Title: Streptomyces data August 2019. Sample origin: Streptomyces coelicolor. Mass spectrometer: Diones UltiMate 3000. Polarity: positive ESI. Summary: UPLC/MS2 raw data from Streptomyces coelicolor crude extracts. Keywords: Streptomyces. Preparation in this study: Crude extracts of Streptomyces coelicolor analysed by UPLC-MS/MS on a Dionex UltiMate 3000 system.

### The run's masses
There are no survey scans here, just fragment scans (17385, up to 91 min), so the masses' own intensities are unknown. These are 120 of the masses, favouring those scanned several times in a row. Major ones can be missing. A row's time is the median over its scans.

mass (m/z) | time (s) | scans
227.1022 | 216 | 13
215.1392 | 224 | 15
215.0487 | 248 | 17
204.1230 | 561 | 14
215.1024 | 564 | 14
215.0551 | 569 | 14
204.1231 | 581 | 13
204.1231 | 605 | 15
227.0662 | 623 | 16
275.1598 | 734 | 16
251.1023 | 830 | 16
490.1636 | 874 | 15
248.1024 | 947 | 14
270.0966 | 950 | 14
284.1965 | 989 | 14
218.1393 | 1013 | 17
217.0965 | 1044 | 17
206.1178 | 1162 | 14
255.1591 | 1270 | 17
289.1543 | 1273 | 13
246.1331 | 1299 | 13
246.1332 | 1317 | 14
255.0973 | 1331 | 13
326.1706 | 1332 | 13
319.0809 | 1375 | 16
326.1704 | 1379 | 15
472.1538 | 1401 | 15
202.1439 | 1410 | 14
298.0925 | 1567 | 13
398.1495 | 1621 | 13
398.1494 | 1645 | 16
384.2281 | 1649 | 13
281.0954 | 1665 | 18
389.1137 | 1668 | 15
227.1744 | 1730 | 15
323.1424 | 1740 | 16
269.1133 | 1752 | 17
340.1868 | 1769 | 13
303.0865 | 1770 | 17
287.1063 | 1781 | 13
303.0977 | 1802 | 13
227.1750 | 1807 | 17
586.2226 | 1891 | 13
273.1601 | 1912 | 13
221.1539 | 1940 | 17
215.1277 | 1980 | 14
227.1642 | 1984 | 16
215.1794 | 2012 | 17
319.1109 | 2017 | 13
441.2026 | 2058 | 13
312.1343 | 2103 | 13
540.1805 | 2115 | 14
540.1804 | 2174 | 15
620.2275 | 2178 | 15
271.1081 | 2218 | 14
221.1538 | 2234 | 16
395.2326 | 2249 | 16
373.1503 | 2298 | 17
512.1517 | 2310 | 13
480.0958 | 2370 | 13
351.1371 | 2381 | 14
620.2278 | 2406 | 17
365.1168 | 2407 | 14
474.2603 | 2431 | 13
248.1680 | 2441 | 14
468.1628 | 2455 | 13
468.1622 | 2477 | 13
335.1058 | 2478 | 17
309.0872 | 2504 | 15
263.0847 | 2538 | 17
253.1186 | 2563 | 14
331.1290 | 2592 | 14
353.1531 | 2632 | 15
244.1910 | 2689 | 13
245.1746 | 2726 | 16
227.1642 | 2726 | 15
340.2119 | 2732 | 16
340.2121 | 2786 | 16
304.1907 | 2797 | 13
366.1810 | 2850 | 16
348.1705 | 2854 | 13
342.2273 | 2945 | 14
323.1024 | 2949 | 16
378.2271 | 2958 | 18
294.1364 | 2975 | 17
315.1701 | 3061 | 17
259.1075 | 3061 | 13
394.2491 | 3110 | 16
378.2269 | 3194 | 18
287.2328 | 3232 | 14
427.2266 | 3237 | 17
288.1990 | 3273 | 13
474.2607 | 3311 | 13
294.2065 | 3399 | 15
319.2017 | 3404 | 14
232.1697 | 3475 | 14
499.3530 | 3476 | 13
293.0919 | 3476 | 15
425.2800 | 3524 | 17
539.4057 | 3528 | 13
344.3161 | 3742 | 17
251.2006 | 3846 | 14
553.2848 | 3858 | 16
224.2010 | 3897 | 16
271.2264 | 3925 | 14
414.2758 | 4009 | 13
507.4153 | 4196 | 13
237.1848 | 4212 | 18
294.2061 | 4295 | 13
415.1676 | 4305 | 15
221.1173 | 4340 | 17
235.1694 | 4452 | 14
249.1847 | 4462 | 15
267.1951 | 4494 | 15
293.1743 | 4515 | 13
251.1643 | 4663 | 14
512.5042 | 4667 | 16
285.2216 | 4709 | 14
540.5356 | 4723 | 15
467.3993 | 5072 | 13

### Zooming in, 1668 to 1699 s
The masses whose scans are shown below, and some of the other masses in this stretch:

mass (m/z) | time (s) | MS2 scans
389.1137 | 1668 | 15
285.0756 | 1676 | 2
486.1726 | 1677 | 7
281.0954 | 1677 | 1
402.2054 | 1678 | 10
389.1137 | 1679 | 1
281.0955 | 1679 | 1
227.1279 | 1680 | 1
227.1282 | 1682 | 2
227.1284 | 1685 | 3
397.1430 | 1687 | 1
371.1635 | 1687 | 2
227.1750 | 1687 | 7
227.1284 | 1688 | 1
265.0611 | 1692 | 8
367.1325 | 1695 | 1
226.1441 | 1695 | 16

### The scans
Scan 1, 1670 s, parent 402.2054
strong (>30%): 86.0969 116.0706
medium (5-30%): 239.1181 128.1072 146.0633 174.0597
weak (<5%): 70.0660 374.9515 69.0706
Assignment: Ion C18H32N3O5S+, likely [M+H]+ of C18H31N3O5S; structure open. Class: Carboxylic acids and derivatives.
Peak formulas, by exact mass:
- 69.0706: C5H9+
- 70.0660: C4H8N+
- 86.0969: C5H12N+
- 116.0706: C5H10NO2+
- 128.1072: C7H14NO+
- 146.0633: C6H12NOS+
- 239.1181: C15H15N2O+
Possible structures for C18H31N3O5S [M+H]+ (probability):
- CCC(C)C(NC(=O)C(CCSC)NC(C)=O)C(=O)N1CCCC1C(=O)O (in silico), p=0.20
- CSCCC(NC(C)=O)C(=O)NC(CC(C)C)C(=O)N1CCCC1C(=O)O (in silico), p=0.03
- not listed, p=0.77

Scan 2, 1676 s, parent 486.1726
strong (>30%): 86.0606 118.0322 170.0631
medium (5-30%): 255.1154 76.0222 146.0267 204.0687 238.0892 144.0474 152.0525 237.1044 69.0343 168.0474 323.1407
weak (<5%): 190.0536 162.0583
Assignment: Best ion formula, uncertain: C21H32N3O6S2+.
Peak formulas, by exact mass:
- 69.0343: C4H5O+
- 76.0222: C2H6NS+
- 86.0606: C4H8NO+
- 118.0322: C4H8NOS+
- 144.0474: C6H10NOS+
- 146.0267: C5H8NO2S+
- 152.0525: C8H10NS+
- 162.0583: C6H12NO2S+
- 168.0474: C8H10NOS+
- 170.0631: C8H12NOS+
- 190.0536: C7H12NO3S+
- 204.0687: C8H14NO3S+
- 237.1044: C12H17N2OS+
- 238.0892: C12H16NO2S+

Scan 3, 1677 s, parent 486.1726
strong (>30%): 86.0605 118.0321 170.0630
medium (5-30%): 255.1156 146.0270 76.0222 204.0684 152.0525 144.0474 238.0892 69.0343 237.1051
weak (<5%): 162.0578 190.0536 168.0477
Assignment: Best ion formula, uncertain: C21H32N3O6S2+.
Peak formulas, by exact mass:
- 69.0343: C4H5O+
- 76.0222: C2H6NS+
- 86.0605: C4H8NO+
- 118.0321: C4H8NOS+
- 144.0474: C6H10NOS+
- 146.0270: C5H8NO2S+
- 152.0525: C8H10NS+
- 162.0578: C6H12NO2S+
- 168.0477: C8H10NOS+
- 170.0630: C8H12NOS+
- 190.0536: C7H12NO3S+
- 204.0684: C8H14NO3S+
- 237.1051: C12H17N2OS+
- 238.0892: C12H16NO2S+

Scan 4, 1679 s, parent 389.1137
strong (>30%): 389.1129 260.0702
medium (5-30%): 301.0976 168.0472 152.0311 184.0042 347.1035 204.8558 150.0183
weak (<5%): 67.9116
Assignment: Ion C17H22N2NaO5S+, likely [M+Na]+ of C17H22N2O5S; structure open. Another ion of the same compound would help confirm this.
Peak formulas, by exact mass:
- 150.0183: C7H4NO3+
- 152.0311: C5H7NNaO3+
- 168.0472: C8H10NOS+
- 260.0702: C12H15NNaO2S+
- 347.1035: C15H20N2NaO4S+ loss of C2H2O
- 389.1129: C17H22N2NaO5S+ (precursor)

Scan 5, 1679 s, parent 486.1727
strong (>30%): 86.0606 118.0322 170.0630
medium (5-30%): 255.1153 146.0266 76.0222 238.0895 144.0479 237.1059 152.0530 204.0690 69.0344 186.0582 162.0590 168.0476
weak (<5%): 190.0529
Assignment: Best ion formula, uncertain: C21H32N3O6S2+.
Peak formulas, by exact mass:
- 69.0344: C4H5O+
- 76.0222: C2H6NS+
- 86.0606: C4H8NO+
- 118.0322: C4H8NOS+
- 144.0479: C6H10NOS+
- 146.0266: C5H8NO2S+
- 152.0530: C8H10NS+
- 162.0590: C6H12NO2S+
- 168.0476: C8H10NOS+
- 170.0630: C8H12NOS+
- 186.0582: C8H12NO2S+
- 190.0529: C7H12NO3S+
- 204.0690: C8H14NO3S+
- 238.0895: C12H16NO2S+

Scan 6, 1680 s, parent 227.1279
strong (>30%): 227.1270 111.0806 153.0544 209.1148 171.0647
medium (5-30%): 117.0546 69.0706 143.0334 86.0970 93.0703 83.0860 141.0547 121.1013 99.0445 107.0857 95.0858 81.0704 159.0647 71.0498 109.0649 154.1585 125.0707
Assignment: Neutral losses: C4H8 to 171.0647, C5H8 to 159.0647, C5H8O4 to 95.0858, C6H10O4 to 81.0704. By mass alone: 121.1013 C9H13+, 117.0546 C5H9O3+, 107.0857 C8H11+, 95.0858 C7H11+, 93.0703 C7H9+, 86.0970 C5H12N+, 83.0860 C6H11+, 81.0704 C6H9+, 69.0706 C5H9+. No formula scored well. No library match.

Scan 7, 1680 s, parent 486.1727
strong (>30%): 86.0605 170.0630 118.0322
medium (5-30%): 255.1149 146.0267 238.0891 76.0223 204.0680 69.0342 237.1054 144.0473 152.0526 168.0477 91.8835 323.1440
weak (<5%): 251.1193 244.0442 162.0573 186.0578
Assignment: Best ion formula, uncertain: C21H32N3O6S2+.
Peak formulas, by exact mass:
- 69.0342: C4H5O+
- 76.0223: C2H6NS+
- 86.0605: C4H8NO+
- 118.0322: C4H8NOS+
- 144.0473: C6H10NOS+
- 146.0267: C5H8NO2S+
- 152.0526: C8H10NS+
- 162.0573: C6H12NO2S+
- 168.0477: C8H10NOS+
- 170.0630: C8H12NOS+
- 186.0578: C8H12NO2S+
- 204.0680: C8H14NO3S+
- 237.1054: C12H17N2OS+
- 238.0891: C12H16NO2S+

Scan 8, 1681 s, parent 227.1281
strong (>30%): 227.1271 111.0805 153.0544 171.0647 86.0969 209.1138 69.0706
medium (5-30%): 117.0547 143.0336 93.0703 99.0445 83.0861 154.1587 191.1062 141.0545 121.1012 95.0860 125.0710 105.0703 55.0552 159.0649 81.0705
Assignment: Neutral losses: 2 H2O to 191.1062, C4H8 to 171.0647, C5H8 to 159.0649, C5H8O4 to 95.0860. By mass alone: 121.1012 C9H13+, 117.0547 C5H9O3+, 105.0703 C8H9+, 95.0860 C7H11+, 93.0703 C7H9+, 86.0969 C5H12N+, 83.0861 C6H11+, 81.0705 C6H9+, 69.0706 C5H9+, 55.0552 C4H7+. No formula scored well. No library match.

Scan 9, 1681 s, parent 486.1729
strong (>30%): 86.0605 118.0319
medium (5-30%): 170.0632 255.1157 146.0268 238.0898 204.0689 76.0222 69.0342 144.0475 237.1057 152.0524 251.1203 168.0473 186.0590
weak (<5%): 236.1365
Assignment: Best ion formula, uncertain: C21H32N3O6S2+.
Peak formulas, by exact mass:
- 69.0342: C4H5O+
- 76.0222: C2H6NS+
- 86.0605: C4H8NO+
- 118.0319: C4H8NOS+
- 144.0475: C6H10NOS+
- 146.0268: C5H8NO2S+
- 152.0524: C8H10NS+
- 168.0473: C8H10NOS+
- 170.0632: C8H12NOS+
- 186.0590: C8H12NO2S+
- 204.0689: C8H14NO3S+
- 238.0898: C12H16NO2S+
- 251.1203: C13H19N2OS+

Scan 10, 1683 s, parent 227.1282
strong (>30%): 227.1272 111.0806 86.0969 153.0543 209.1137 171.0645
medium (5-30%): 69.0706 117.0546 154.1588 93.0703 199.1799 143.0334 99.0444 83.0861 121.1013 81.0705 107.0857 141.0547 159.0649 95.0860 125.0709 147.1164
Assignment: Neutral losses: C4H8 to 171.0645, C5H8 to 159.0649, C5H8O4 to 95.0860, C6H10O4 to 81.0705. By mass alone: 147.1164 C11H15+, 121.1013 C9H13+, 117.0546 C5H9O3+, 107.0857 C8H11+, 95.0860 C7H11+, 93.0703 C7H9+, 86.0969 C5H12N+, 83.0861 C6H11+, 81.0705 C6H9+, 69.0706 C5H9+. No formula scored well. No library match.

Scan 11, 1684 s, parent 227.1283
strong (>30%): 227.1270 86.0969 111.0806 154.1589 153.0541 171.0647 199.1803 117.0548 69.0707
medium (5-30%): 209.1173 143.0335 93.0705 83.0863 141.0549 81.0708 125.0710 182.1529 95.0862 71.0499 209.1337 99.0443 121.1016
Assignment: Neutral losses: H2O to 209.1173, C4H8 to 171.0647, C5H8O4 to 95.0862, C6H10O4 to 81.0708. By mass alone: 121.1016 C9H13+, 117.0548 C5H9O3+, 95.0862 C7H11+, 93.0705 C7H9+, 86.0969 C5H12N+, 83.0863 C6H11+, 81.0708 C6H9+, 71.0499 C4H7O+, 69.0707 C5H9+. No formula scored well. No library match.

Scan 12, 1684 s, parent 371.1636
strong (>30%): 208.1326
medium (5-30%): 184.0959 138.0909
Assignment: Formula candidates: C17H27N2O5S+ 0.12. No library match.

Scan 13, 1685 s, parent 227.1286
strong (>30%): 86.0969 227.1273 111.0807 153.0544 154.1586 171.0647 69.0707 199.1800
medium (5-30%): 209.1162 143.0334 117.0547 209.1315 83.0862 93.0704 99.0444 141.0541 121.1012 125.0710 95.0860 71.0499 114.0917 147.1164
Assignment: Neutral losses: C4H8 to 171.0647, C5H8O4 to 95.0860. By mass alone: 147.1164 C11H15+, 121.1012 C9H13+, 117.0547 C5H9O3+, 95.0860 C7H11+, 93.0704 C7H9+, 86.0969 C5H12N+, 83.0862 C6H11+, 71.0499 C4H7O+, 69.0707 C5H9+. No formula scored well. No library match.

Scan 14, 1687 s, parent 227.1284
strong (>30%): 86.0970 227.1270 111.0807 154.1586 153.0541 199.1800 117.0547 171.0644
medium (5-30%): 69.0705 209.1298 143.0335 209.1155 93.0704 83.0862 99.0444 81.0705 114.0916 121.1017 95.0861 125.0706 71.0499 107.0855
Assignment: Neutral losses: C4H8 to 171.0644, C5H8O4 to 95.0861, C6H10O4 to 81.0705. By mass alone: 121.1017 C9H13+, 117.0547 C5H9O3+, 107.0855 C8H11+, 95.0861 C7H11+, 93.0704 C7H9+, 86.0970 C5H12N+, 83.0862 C6H11+, 81.0705 C6H9+, 71.0499 C4H7O+, 69.0705 C5H9+. No formula scored well. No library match.

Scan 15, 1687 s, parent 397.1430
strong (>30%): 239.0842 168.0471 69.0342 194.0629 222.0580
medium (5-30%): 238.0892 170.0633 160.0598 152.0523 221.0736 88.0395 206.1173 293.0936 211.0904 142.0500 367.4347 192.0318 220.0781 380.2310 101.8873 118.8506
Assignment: Ion C18H25N2O6S+, likely [M+H]+ of C18H24N2O6S; structure open.
Peak formulas, by exact mass:
- 69.0342: C4H5O+
- 88.0395: C3H6NO2+
- 142.0500: C6H8NO3+
- 152.0523: C8H10NS+
- 160.0598: C6H10NO4+
- 168.0471: C8H10NOS+
- 170.0633: C8H12NOS+
- 192.0318: C6H10NO4S+
- 194.0629: C10H12NOS+
- 206.1173: C12H16NO2+
- 220.0781: C12H14NOS+
- 221.0736: C11H13N2OS+
- 222.0580: C11H12NO2S+
- 238.0892: C12H16NO2S+
- 239.0842: C11H15N2O2S+

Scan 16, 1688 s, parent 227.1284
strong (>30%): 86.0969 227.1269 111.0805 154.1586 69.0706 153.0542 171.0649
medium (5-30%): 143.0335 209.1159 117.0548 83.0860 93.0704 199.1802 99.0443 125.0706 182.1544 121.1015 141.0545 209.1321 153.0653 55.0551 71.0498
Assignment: Neutral losses: C4H8 to 171.0649. By mass alone: 121.1015 C9H13+, 117.0548 C5H9O3+, 93.0704 C7H9+, 86.0969 C5H12N+, 83.0860 C6H11+, 69.0706 C5H9+, 55.0551 C4H7+. No formula scored well. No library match.

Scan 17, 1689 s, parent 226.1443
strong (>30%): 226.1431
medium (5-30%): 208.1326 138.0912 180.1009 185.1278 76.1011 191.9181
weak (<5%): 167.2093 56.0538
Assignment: Ion C12H20NO3+, likely [M+H]+ of C12H19NO3; structure open.
Peak formulas, by exact mass:
- 138.0912: C8H12NO+ loss of C4H8O2
- 180.1009: C10H14NO2+ loss of C2H6O
- 208.1326: C12H18NO2+ loss of H2O
- 226.1431: C12H20NO3+ (precursor)

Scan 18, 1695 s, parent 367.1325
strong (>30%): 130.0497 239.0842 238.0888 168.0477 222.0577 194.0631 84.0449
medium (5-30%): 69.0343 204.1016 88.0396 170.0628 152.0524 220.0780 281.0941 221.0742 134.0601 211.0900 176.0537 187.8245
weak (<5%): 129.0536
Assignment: Ion C17H23N2O5S+, likely [M+H]+ of C17H22N2O5S; structure open. Class: Carboxylic acids and derivatives.
Peak formulas, by exact mass:
- 69.0343: C4H5O+
- 84.0449: C4H6NO+
- 88.0396: C3H6NO2+
- 129.0536: C6H9O3+
- 130.0497: C5H8NO3+
- 134.0601: C8H8NO+
- 152.0524: C8H10NS+
- 168.0477: C8H10NOS+
- 170.0628: C8H12NOS+
- 194.0631: C10H12NOS+
- 204.1016: C12H14NO2+
- 211.0900: C10H15N2OS+
- 220.0780: C12H14NOS+
- 221.0742: C11H13N2OS+
- 222.0577: C11H12NO2S+
- 238.0888: C12H16NO2S+
- 239.0842: C11H15N2O2S+

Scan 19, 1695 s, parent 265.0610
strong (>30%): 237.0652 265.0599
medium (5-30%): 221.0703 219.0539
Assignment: Ion C15H9N2O3+, likely [M+H]+ of C15H8N2O3; structure open. Class: Indolonaphthyridine alkaloids.
Peak formulas, by exact mass:
- 221.0703: C14H9N2O+ loss of CO2
- 237.0652: C14H9N2O2+ loss of CO
- 265.0599: C15H9N2O3+ (precursor)
Possible structures for C15H8N2O3 [M+H]+ (probability):
- O=C(O)c1cc2c3ccccc3n3c(=O)ccc(n1)c23, p=0.43
- O=C1C(O)=Cc2ccnc3c2c1nc1ccc(O)cc13, p=0.14
- not listed, p=0.43

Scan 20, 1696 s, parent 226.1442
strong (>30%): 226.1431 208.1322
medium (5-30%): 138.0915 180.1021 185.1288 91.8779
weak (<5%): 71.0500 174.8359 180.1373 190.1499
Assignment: Ion C12H20NO3+, likely [M+H]+ of C12H19NO3; structure open.
Peak formulas, by exact mass:
- 71.0500: C4H7O+
- 138.0915: C8H12NO+ loss of C4H8O2
- 180.1021: C10H14NO2+ loss of C2H6O
- 180.1373: C11H18NO+ loss of CH2O2
- 208.1322: C12H18NO2+ loss of H2O
- 226.1431: C12H20NO3+ (precursor)

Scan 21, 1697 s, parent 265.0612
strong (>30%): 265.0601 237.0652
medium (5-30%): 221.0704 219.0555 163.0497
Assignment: Ion C15H9N2O3+, likely [M+H]+ of C15H8N2O3; structure open. Class: Indolonaphthyridine alkaloids.
Peak formulas, by exact mass:
- 221.0704: C14H9N2O+ loss of CO2
- 237.0652: C14H9N2O2+ loss of CO
- 265.0601: C15H9N2O3+ (precursor)
Possible structures for C15H8N2O3 [M+H]+ (probability):
- O=C(O)c1cc2c3ccccc3n3c(=O)ccc(n1)c23, p=0.43
- O=C1C(O)=Cc2ccnc3c2c1nc1ccc(O)cc13, p=0.14
- not listed, p=0.43

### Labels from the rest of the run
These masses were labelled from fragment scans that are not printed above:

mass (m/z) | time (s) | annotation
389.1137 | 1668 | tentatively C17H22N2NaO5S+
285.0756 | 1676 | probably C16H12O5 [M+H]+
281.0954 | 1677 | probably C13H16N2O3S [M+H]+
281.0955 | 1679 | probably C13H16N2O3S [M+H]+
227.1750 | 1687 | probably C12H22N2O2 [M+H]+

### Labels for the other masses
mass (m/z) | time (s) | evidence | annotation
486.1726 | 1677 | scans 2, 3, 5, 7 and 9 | tentatively C21H32N3O6S2+
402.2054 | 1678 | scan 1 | probably C18H31N3O5S [M+H]+
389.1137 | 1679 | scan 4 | probably C17H22N2O5S [M+Na]+
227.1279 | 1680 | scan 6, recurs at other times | unlabelled (perhaps background, or a peak's tail)
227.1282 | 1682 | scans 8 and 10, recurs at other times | unlabelled (perhaps background, or a peak's tail)
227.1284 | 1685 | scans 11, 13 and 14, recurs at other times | unlabelled (perhaps background, or a peak's tail)
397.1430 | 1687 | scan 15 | probably C18H24N2O6S [M+H]+
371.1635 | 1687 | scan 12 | unlabelled
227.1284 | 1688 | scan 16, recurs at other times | unlabelled (perhaps background, or a peak's tail)
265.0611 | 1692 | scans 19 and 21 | probably C15H8N2O3 [M+H]+
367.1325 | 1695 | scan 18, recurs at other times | probably C17H22N2O5S [M+H]+ (perhaps background, or a peak's tail)
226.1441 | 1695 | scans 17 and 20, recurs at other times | probably C12H19NO3 [M+H]+ (perhaps background, or a peak's tail)